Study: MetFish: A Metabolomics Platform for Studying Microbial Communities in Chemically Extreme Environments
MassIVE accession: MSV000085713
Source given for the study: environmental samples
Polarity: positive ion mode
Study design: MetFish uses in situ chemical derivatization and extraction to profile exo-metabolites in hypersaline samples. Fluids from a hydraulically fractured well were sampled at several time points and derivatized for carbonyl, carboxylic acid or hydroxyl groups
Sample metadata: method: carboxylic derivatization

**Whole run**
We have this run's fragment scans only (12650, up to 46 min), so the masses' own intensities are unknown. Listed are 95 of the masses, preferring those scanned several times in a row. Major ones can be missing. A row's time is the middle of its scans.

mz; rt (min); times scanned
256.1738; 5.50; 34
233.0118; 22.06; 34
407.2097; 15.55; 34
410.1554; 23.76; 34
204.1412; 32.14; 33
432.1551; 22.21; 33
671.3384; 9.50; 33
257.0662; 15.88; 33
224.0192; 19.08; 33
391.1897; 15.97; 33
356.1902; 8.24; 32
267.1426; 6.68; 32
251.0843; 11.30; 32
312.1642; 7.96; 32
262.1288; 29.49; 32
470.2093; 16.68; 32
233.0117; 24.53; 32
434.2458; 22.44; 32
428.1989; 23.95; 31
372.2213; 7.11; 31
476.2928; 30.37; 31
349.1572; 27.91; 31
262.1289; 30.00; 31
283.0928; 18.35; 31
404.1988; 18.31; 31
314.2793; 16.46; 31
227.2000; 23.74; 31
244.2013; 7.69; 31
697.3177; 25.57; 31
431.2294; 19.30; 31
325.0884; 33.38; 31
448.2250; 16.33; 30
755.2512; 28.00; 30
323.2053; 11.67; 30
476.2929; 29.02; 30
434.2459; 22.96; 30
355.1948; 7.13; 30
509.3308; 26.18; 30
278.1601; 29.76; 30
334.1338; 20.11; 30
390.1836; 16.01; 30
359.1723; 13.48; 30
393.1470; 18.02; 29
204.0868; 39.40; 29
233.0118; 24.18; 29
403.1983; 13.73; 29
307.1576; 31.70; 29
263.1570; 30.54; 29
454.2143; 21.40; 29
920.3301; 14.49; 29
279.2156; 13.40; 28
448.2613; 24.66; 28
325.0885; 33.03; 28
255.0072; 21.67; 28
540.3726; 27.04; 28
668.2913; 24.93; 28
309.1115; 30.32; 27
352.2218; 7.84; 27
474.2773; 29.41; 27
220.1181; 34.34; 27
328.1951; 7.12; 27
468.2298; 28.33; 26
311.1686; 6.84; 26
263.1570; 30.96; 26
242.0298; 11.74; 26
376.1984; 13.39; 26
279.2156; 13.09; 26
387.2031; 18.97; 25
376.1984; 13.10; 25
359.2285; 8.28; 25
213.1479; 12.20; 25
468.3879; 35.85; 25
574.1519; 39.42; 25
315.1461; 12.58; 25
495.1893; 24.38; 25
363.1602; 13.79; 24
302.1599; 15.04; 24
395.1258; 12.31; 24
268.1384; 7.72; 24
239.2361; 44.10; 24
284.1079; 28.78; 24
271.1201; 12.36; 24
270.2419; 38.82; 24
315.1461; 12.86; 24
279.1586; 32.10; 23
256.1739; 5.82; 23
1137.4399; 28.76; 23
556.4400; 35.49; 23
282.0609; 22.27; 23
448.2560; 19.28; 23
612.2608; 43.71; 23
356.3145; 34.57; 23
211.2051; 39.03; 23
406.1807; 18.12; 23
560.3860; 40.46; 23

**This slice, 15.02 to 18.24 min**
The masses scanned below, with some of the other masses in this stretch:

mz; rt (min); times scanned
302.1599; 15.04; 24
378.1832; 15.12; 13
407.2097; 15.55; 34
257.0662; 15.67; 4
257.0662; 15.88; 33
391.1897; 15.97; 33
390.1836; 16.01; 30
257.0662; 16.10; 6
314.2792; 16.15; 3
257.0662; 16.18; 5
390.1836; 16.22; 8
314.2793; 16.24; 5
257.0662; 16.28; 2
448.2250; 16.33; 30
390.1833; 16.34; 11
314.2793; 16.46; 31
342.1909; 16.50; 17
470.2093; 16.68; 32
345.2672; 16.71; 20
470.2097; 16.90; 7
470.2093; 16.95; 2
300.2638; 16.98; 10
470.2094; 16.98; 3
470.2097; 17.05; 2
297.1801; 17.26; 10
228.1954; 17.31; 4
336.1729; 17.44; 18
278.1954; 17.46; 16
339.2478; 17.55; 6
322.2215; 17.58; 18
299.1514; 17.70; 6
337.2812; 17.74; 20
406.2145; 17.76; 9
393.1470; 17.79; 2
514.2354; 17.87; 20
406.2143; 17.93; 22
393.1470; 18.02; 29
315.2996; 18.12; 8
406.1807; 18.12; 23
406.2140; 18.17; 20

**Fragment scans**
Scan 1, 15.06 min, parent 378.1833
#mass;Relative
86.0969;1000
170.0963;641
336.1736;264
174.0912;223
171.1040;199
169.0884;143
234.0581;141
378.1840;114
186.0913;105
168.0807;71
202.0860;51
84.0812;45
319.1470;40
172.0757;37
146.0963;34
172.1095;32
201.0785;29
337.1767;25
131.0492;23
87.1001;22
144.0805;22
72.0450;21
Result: Ion C19H28N3O3S+, likely [M+H]+ of C19H27N3O3S; structure open. Estimated probability 0.97. Likely class: Naphthalenes.
Assigned peaks:
- m/z 84.0812 C5H10N+
- m/z 86.0969 C5H12N+
- m/z 169.0884 C12H11N+•
- m/z 170.0963 C12H12N+
- m/z 171.1040 C12H13N+•
- m/z 174.0912 C11H12NO+
- m/z 186.0913 C12H12NO+
- m/z 202.0860 C12H12NO2+
- m/z 234.0581 C12H12NO2S+
- m/z 336.1736 C17H26N3O2S+ (loss of C2H2O)
- m/z 378.1840 precursor
Chance of each structure for C19H27N3O3S [M+H]+:
- CC(=O)NCCCCCNS(=O)(=O)c1cccc2c(N(C)C)cccc12 (in silico), p=0.21
- other, p=0.79

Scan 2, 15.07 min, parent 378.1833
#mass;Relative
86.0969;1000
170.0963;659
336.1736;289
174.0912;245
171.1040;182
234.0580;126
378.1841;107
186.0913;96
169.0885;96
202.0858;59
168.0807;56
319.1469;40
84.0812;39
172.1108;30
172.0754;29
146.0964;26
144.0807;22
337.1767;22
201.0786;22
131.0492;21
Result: Ion C19H28N3O3S+, likely [M+H]+ of C19H27N3O3S; structure open. Estimated probability 0.98. Likely class: Naphthalenes.
Assigned peaks:
- m/z 86.0969 C5H12N+
- m/z 170.0963 C12H12N+
- m/z 171.1040 C12H13N+•
- m/z 174.0912 C11H12NO+
- m/z 186.0913 C12H12NO+
- m/z 202.0858 C12H12NO2+
- m/z 234.0580 C12H12NO2S+
- m/z 336.1736 C17H26N3O2S+ (loss of C2H2O)
- m/z 378.1841 precursor
Chance of each structure for C19H27N3O3S [M+H]+:
- CC(=O)NCCCCCNS(=O)(=O)c1cccc2c(N(C)C)cccc12 (in silico), p=0.21
- other, p=0.79

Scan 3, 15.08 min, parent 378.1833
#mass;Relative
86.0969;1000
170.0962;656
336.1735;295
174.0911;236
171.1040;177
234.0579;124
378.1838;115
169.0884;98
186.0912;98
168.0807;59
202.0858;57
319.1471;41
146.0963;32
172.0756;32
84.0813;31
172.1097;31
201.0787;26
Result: Ion C19H28N3O3S+, likely [M+H]+ of C19H27N3O3S; structure open. Estimated probability 0.98. Likely class: Naphthalenes.
Assigned peaks:
- m/z 86.0969 C5H12N+
- m/z 170.0962 C12H12N+
- m/z 171.1040 C12H13N+•
- m/z 174.0911 C11H12NO+
- m/z 186.0912 C12H12NO+
- m/z 202.0858 C12H12NO2+
- m/z 234.0579 C12H12NO2S+
- m/z 319.1471 C17H23N2O2S+ (loss of C2H5NO)
- m/z 378.1838 precursor
Chance of each structure for C19H27N3O3S [M+H]+:
- CC(=O)NCCCCCNS(=O)(=O)c1cccc2c(N(C)C)cccc12 (in silico), p=0.21
- other, p=0.79

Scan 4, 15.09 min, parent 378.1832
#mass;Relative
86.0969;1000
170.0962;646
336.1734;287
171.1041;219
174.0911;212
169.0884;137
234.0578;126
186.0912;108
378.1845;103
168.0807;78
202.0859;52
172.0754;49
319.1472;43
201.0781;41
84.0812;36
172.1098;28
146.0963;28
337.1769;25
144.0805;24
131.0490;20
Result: Ion C19H28N3O3S+, likely [M+H]+ of C19H27N3O3S; structure open. Estimated probability 0.99. Likely class: Naphthalenes.
Assigned peaks:
- m/z 86.0969 C5H12N+
- m/z 169.0884 C12H11N+•
- m/z 170.0962 C12H12N+
- m/z 171.1041 C12H13N+•
- m/z 172.0754 C11H10NO+
- m/z 174.0911 C11H12NO+
- m/z 186.0912 C12H12NO+
- m/z 202.0859 C12H12NO2+
- m/z 319.1472 C17H23N2O2S+ (loss of C2H5NO)
- m/z 378.1845 precursor
Chance of each structure for C19H27N3O3S [M+H]+:
- CC(=O)NCCCCCNS(=O)(=O)c1cccc2c(N(C)C)cccc12 (in silico), p=0.22
- other, p=0.78

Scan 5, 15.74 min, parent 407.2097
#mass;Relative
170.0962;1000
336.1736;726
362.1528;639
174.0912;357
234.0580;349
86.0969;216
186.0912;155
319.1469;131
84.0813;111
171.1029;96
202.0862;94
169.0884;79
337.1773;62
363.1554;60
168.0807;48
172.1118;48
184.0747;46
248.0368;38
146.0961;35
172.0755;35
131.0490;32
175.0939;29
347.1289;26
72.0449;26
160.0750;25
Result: Ion C20H31N4O3S+, likely [M+H]+ of C20H30N4O3S; structure open. Estimated probability 0.95. Likely class: Naphthalenes.
Assigned peaks:
- m/z 84.0813 C5H10N+
- m/z 86.0969 C5H12N+
- m/z 170.0962 C12H12N+
- m/z 171.1029 C9H15O3+
- m/z 172.1118 C12H14N+
- m/z 174.0912 C11H12NO+
- m/z 186.0912 C12H12NO+
- m/z 202.0862 C12H12NO2+
- m/z 234.0580 C12H12NO2S+
- m/z 336.1736 C17H26N3O2S+ (loss of C3H5NO)
Chance of each structure for C20H30N4O3S [M+H]+:
- CCNC(=O)NCCCCCNS(=O)(=O)c1cccc2c(N(C)C)cccc12 (in silico), p=0.21
- other, p=0.79

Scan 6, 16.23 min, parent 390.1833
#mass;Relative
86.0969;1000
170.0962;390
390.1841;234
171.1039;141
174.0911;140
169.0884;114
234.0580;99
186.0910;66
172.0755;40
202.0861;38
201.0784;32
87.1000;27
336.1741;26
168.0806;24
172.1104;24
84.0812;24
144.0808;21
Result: Ion C20H28N3O3S+, likely [M+H]+ of C20H27N3O3S; structure open. Estimated probability 0.98. Likely class: Naphthalenes.
Assigned peaks:
- m/z 86.0969 C5H12N+
- m/z 169.0884 C12H11N+•
- m/z 170.0962 C12H12N+
- m/z 171.1039 C12H13N+•
- m/z 174.0911 C11H12NO+
- m/z 186.0910 C12H12NO+
- m/z 234.0580 C12H12NO2S+
- m/z 390.1841 precursor
Chance of each structure for C20H27N3O3S [M+H]+:
- C=CC(=O)NCCCCCNS(=O)(=O)c1cccc2c(N(C)C)cccc12 (in silico), p=0.21
- other, p=0.79

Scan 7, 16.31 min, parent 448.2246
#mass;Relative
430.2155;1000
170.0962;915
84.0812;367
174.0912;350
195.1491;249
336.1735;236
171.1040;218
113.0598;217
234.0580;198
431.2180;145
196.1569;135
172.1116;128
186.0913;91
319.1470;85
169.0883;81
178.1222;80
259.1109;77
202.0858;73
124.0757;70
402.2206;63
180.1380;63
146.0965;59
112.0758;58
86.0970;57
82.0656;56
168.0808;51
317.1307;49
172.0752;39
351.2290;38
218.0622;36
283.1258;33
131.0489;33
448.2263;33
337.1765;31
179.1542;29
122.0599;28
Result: Ion C23H34N3O4S+, likely [M+H]+ of C23H33N3O4S; structure open. Estimated probability 0.99. Likely class: Naphthalenes.
Assigned peaks:
- m/z 82.0656 C5H8N+
- m/z 84.0812 C5H10N+
- m/z 86.0970 C5H12N+
- m/z 112.0758 C6H10NO+
- m/z 113.0598 C6H9O2+
- m/z 124.0757 C7H10NO+
- m/z 146.0965 C10H12N+
- m/z 170.0962 C12H12N+
- m/z 171.1040 C12H13N+•
- m/z 172.1116 C12H14N+
- m/z 174.0912 C11H12NO+
- m/z 178.1222 C11H16NO+
- m/z 180.1380 C11H18NO+
- m/z 186.0913 C12H12NO+
- m/z 195.1491 C11H19N2O+
- m/z 202.0858 C12H12NO2+
- m/z 234.0580 C12H12NO2S+
- m/z 259.1109 C11H19N2O3S+
- m/z 336.1735 C22H24O3+•
- m/z 402.2206 C22H32N3O2S+ (loss of CH2O2)
- m/z 430.2155 C23H32N3O3S+ (loss of H2O)
- m/z 448.2263 precursor
Chance of each structure for C23H33N3O4S [M+H]+:
- CC(=O)CCCC(=O)NCCCCCNS(=O)(=O)c1cccc2c(N(C)C)cccc12 (in silico), p=0.21
- other, p=0.79

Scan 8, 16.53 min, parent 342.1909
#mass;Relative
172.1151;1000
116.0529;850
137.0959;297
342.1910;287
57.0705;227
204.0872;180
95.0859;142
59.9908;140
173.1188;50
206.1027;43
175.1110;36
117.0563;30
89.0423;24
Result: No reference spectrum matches. Formula: undetermined. By mass alone: 137.0959 C9H13O+, 95.0859 C7H11+, 57.0705 C4H9+.

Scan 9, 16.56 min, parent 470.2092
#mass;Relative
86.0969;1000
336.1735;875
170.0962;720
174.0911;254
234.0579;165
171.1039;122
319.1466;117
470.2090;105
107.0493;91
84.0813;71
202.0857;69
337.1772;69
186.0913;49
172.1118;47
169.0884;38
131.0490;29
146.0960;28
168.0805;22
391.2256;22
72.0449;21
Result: Ion C25H32N3O4S+, likely [M+H]+ of C25H31N3O4S; structure open. Estimated probability 0.98.
Assigned peaks:
- m/z 84.0813 C5H10N+
- m/z 86.0969 C5H12N+
- m/z 107.0493 C7H7O+
- m/z 170.0962 C12H12N+
- m/z 171.1039 C12H13N+•
- m/z 172.1118 C12H14N+
- m/z 174.0911 C11H12NO+
- m/z 186.0913 C12H12NO+
- m/z 202.0857 C12H12NO2+
- m/z 234.0579 C12H12NO2S+
- m/z 336.1735 C22H24O3+•
- m/z 470.2090 precursor
Chance of each structure for C25H31N3O4S [M+H]+:
- CN(C)c1cccc2c(S(=O)(=O)NCCCCCNC(=O)Cc3ccc(O)cc3)cccc12 (in silico), p=0.20
- other, p=0.80

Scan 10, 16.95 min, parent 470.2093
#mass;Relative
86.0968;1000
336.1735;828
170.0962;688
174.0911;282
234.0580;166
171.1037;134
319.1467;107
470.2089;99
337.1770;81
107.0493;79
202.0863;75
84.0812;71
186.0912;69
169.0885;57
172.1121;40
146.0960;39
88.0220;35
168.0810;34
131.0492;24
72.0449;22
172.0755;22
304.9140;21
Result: Ion C25H32N3O4S+, likely [M+H]+ of C25H31N3O4S; structure open. Estimated probability 0.98. Likely class: Naphthalenes.
Assigned peaks:
- m/z 84.0812 C5H10N+
- m/z 86.0968 C5H12N+
- m/z 107.0493 C7H7O+
- m/z 170.0962 C12H12N+
- m/z 171.1037 C12H13N+•
- m/z 174.0911 C11H12NO+
- m/z 186.0912 C12H12NO+
- m/z 202.0863 C12H12NO2+
- m/z 234.0580 C12H12NO2S+
- m/z 336.1735 C22H24O3+•
- m/z 470.2089 precursor
Chance of each structure for C25H31N3O4S [M+H]+:
- CN(C)c1cccc2c(S(=O)(=O)NCCCCCNC(=O)Cc3ccc(O)cc3)cccc12 (in silico), p=0.20
- other, p=0.80

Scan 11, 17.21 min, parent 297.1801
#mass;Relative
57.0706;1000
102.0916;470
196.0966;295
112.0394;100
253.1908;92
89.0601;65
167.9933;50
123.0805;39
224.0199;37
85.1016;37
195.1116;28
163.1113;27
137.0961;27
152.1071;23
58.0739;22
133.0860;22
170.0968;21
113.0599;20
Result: Ion formula C15H25N2O4+; adduct and structure open. Estimated probability 0.90.
Assigned peaks:
- m/z 57.0706 C4H9+
- m/z 102.0916 C5H12NO+
- m/z 112.0394 C5H6NO2+
- m/z 196.0966 C10H14NO3+
- m/z 253.1908 C14H25N2O2+ (loss of CO2)

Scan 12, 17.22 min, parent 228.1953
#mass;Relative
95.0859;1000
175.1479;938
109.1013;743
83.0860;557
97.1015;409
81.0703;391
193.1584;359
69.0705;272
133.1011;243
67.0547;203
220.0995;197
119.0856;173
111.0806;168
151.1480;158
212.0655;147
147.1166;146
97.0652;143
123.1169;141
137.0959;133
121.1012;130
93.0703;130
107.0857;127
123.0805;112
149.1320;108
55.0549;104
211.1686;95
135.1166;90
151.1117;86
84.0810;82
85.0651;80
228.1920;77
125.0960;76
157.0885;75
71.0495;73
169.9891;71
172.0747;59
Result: Ion formula C13H26NO2+; adduct and structure open. Estimated probability 1.00.
Assigned peaks:
- m/z 55.0549 C4H7+
- m/z 67.0547 C5H7+
- m/z 69.0705 C5H9+
- m/z 71.0495 C4H7O+
- m/z 81.0703 C6H9+
- m/z 83.0860 C6H11+
- m/z 84.0810 C5H10N+
- m/z 85.0651 C5H9O+
- m/z 93.0703 C7H9+
- m/z 95.0859 C7H11+
- m/z 97.0652 C6H9O+
- m/z 97.1015 C7H13+
- m/z 107.0857 C8H11+
- m/z 109.1013 C8H13+
- m/z 111.0806 C7H11O+
- m/z 119.0856 C9H11+
- m/z 121.1012 C9H13+
- m/z 123.0805 C8H11O+
- m/z 123.1169 C9H15+
- m/z 125.0960 C8H13O+
- m/z 133.1011 C10H13+
- m/z 135.1166 C10H15+
- m/z 147.1166 C11H15+
- m/z 149.1320 C11H17+
- m/z 151.1117 C10H15O+
- m/z 151.1480 C11H19+ (loss of C2H7NO2)
- m/z 175.1479 C13H19+ (loss of 2 H2O + NH3)
- m/z 193.1584 C13H21O+ (loss of H2O + NH3)

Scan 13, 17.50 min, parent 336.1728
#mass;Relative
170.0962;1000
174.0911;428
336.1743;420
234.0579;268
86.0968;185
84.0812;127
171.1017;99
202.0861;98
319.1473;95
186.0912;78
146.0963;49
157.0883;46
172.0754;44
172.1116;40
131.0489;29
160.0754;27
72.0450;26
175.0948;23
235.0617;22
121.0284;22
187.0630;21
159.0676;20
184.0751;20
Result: Ion formula C17H26N3O2S+; adduct and structure open. Estimated probability 1.00.
Assigned peaks:
- m/z 84.0812 C5H10N+
- m/z 86.0968 C5H12N+
- m/z 146.0963 C10H12N+
- m/z 170.0962 C12H12N+
- m/z 172.0754 C11H10NO+
- m/z 174.0911 C11H12NO+
- m/z 186.0912 C12H12NO+
- m/z 202.0861 C12H12NO2+
- m/z 234.0579 C12H12NO2S+
- m/z 319.1473 C17H23N2O2S+ (loss of NH3)
- m/z 336.1743 precursor

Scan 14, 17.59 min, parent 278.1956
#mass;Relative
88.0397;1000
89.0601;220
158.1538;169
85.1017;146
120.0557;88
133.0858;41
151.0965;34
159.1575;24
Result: Ion C13H28NO5+, likely [M+H]+ of C13H27NO5; structure open. Estimated probability 0.92.
Assigned peaks:
- m/z 85.1017 C6H13+
- m/z 88.0397 C3H6NO2+
- m/z 89.0601 C4H9O2+
- m/z 133.0858 C6H13O3+
- m/z 158.1538 C9H20NO+
Chance of each structure for C13H27NO5 [M+H]+:
- CCCCCCOCCOCCOCCOC(N)=O (in silico), p=0.20
- other, p=0.80

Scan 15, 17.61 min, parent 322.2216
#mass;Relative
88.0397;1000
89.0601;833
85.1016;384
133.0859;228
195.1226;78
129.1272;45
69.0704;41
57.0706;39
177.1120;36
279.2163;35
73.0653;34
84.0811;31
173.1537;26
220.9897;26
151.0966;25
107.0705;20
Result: Ion C15H32NO6+, likely [M+H]+ of C15H31NO6; structure open. Estimated probability 0.88. Likely class: Carboxylic acids and derivatives.
Assigned peaks:
- m/z 69.0704 C5H9+
- m/z 85.1016 C6H13+
- m/z 88.0397 C3H6NO2+
- m/z 89.0601 C4H9O2+
- m/z 129.1272 C8H17O+
- m/z 133.0859 C6H13O3+
- m/z 195.1226 C8H19O5+
Chance of each structure for C15H31NO6 [M+H]+:
- CCCCCCOCCOCCOCCOCCOC(N)=O (in silico), p=0.20
- other, p=0.80

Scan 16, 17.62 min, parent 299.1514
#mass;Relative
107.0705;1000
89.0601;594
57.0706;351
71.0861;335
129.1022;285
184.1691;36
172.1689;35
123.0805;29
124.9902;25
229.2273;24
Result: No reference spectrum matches. Candidate ion formulas, none certain: C12H27O6S+ 0.20. By mass alone: 129.1022 C6H13N2O+, 107.0705 C4H11O3+, 89.0601 C4H9O2+, 71.0861 C5H11+, 57.0706 C4H9+. Possible markers: 89.0601 (polyethylene glycol unit).

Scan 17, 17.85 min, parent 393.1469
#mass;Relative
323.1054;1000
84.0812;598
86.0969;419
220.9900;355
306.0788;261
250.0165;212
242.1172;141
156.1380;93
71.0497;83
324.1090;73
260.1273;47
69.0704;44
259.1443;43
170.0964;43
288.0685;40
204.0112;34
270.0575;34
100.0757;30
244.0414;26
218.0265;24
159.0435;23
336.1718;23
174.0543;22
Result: Ion C19H25N2O5S+, likely [M+H]+ of C19H24N2O5S; structure open. Estimated probability 0.78.
Assigned peaks:
- m/z 69.0704 C5H9+
- m/z 71.0497 C4H7O+
- m/z 84.0812 C5H10N+
- m/z 86.0969 C5H12N+
- m/z 156.1380 C9H18NO+
- m/z 170.0964 C12H12N+
- m/z 242.1172 C15H16NO2+
- m/z 250.0165 C11H8NO4S+
- m/z 259.1443 C15H19N2O2+

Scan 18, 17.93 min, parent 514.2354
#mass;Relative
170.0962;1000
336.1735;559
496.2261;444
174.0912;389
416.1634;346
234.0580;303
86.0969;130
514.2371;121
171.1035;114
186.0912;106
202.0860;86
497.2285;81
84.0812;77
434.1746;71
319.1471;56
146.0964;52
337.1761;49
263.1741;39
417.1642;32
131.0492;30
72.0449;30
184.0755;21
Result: Ion C27H36N3O5S+, likely [M+H]+ of C27H35N3O5S; structure open. Estimated probability 0.94. Likely class: Naphthalenes.
Assigned peaks:
- m/z 84.0812 C5H10N+
- m/z 86.0969 C5H12N+
- m/z 146.0964 C10H12N+
- m/z 170.0962 C12H12N+
- m/z 174.0912 C11H12NO+
- m/z 186.0912 C12H12NO+
- m/z 202.0860 C12H12NO2+
- m/z 234.0580 C12H12NO2S+
- m/z 319.1471 C17H23N2O2S+
- m/z 336.1735 C22H24O3+•
- m/z 416.1634 C21H26N3O4S+ (loss of C6H10O)
- m/z 434.1746 C21H28N3O5S+ (loss of C6H8)
- m/z 496.2261 C27H34N3O4S+ (loss of H2O)
- m/z 514.2371 precursor

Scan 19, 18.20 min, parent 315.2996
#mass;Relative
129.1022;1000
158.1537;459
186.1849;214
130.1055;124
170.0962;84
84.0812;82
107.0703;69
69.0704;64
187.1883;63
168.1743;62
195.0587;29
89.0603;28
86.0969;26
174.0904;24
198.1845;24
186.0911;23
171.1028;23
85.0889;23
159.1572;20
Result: Ion formula C18H39N2O2+; adduct and structure open. Estimated probability 0.99.
Assigned peaks:
- m/z 69.0704 C5H9+
- m/z 84.0812 C5H10N+
- m/z 129.1022 C6H13N2O+
- m/z 158.1537 C9H20NO+
- m/z 168.1743 C11H22N+
- m/z 186.1849 C11H24NO+

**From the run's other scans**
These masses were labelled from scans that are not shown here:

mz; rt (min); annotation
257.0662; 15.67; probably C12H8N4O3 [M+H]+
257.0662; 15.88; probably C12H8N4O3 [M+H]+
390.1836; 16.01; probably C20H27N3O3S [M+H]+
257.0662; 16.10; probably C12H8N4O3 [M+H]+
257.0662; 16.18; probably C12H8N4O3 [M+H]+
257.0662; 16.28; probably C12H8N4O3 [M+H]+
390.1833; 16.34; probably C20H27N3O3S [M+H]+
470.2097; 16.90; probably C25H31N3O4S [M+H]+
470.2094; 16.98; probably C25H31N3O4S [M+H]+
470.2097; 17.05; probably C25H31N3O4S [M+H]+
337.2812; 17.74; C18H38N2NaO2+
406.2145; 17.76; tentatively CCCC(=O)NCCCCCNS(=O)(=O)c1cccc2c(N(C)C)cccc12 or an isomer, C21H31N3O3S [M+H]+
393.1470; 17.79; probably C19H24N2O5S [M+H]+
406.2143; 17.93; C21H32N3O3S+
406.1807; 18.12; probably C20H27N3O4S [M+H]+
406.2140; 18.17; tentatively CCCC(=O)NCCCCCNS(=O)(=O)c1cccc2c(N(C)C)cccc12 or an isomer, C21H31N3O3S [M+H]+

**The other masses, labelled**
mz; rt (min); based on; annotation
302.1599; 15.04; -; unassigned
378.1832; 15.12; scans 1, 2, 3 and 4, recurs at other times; probably C19H27N3O3S [M+H]+ (perhaps background, or a peak's tail)
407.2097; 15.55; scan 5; probably C20H30N4O3S [M+H]+
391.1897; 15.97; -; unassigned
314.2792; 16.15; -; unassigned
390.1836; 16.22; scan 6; probably C20H27N3O3S [M+H]+
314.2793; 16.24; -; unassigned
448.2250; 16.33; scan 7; probably C23H33N3O4S [M+H]+
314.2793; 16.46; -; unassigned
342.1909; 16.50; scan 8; unassigned
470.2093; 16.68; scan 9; probably C25H31N3O4S [M+H]+
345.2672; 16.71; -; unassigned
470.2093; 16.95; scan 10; probably C25H31N3O4S [M+H]+
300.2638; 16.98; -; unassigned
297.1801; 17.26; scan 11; C15H25N2O4+
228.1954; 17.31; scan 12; C13H26NO2+
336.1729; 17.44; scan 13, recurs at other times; C17H26N3O2S+ (perhaps background, or a peak's tail)
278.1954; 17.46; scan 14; probably C13H27NO5 [M+H]+
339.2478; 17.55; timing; probably [M+NH4]+ of the molecule that gives 322.2215 (C15H31NO6)
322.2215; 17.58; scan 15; probably C15H31NO6 [M+H]+
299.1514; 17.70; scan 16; unassigned
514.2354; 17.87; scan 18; probably C27H35N3O5S [M+H]+
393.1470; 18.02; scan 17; probably C19H24N2O5S [M+H]+
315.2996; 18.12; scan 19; C18H39N2O2+

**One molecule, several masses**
- At 17.58 min, 2 masses probably come from one molecule, C15H31NO6: 322.2215 [M+H]+ and 339.2478 [M+NH4]+.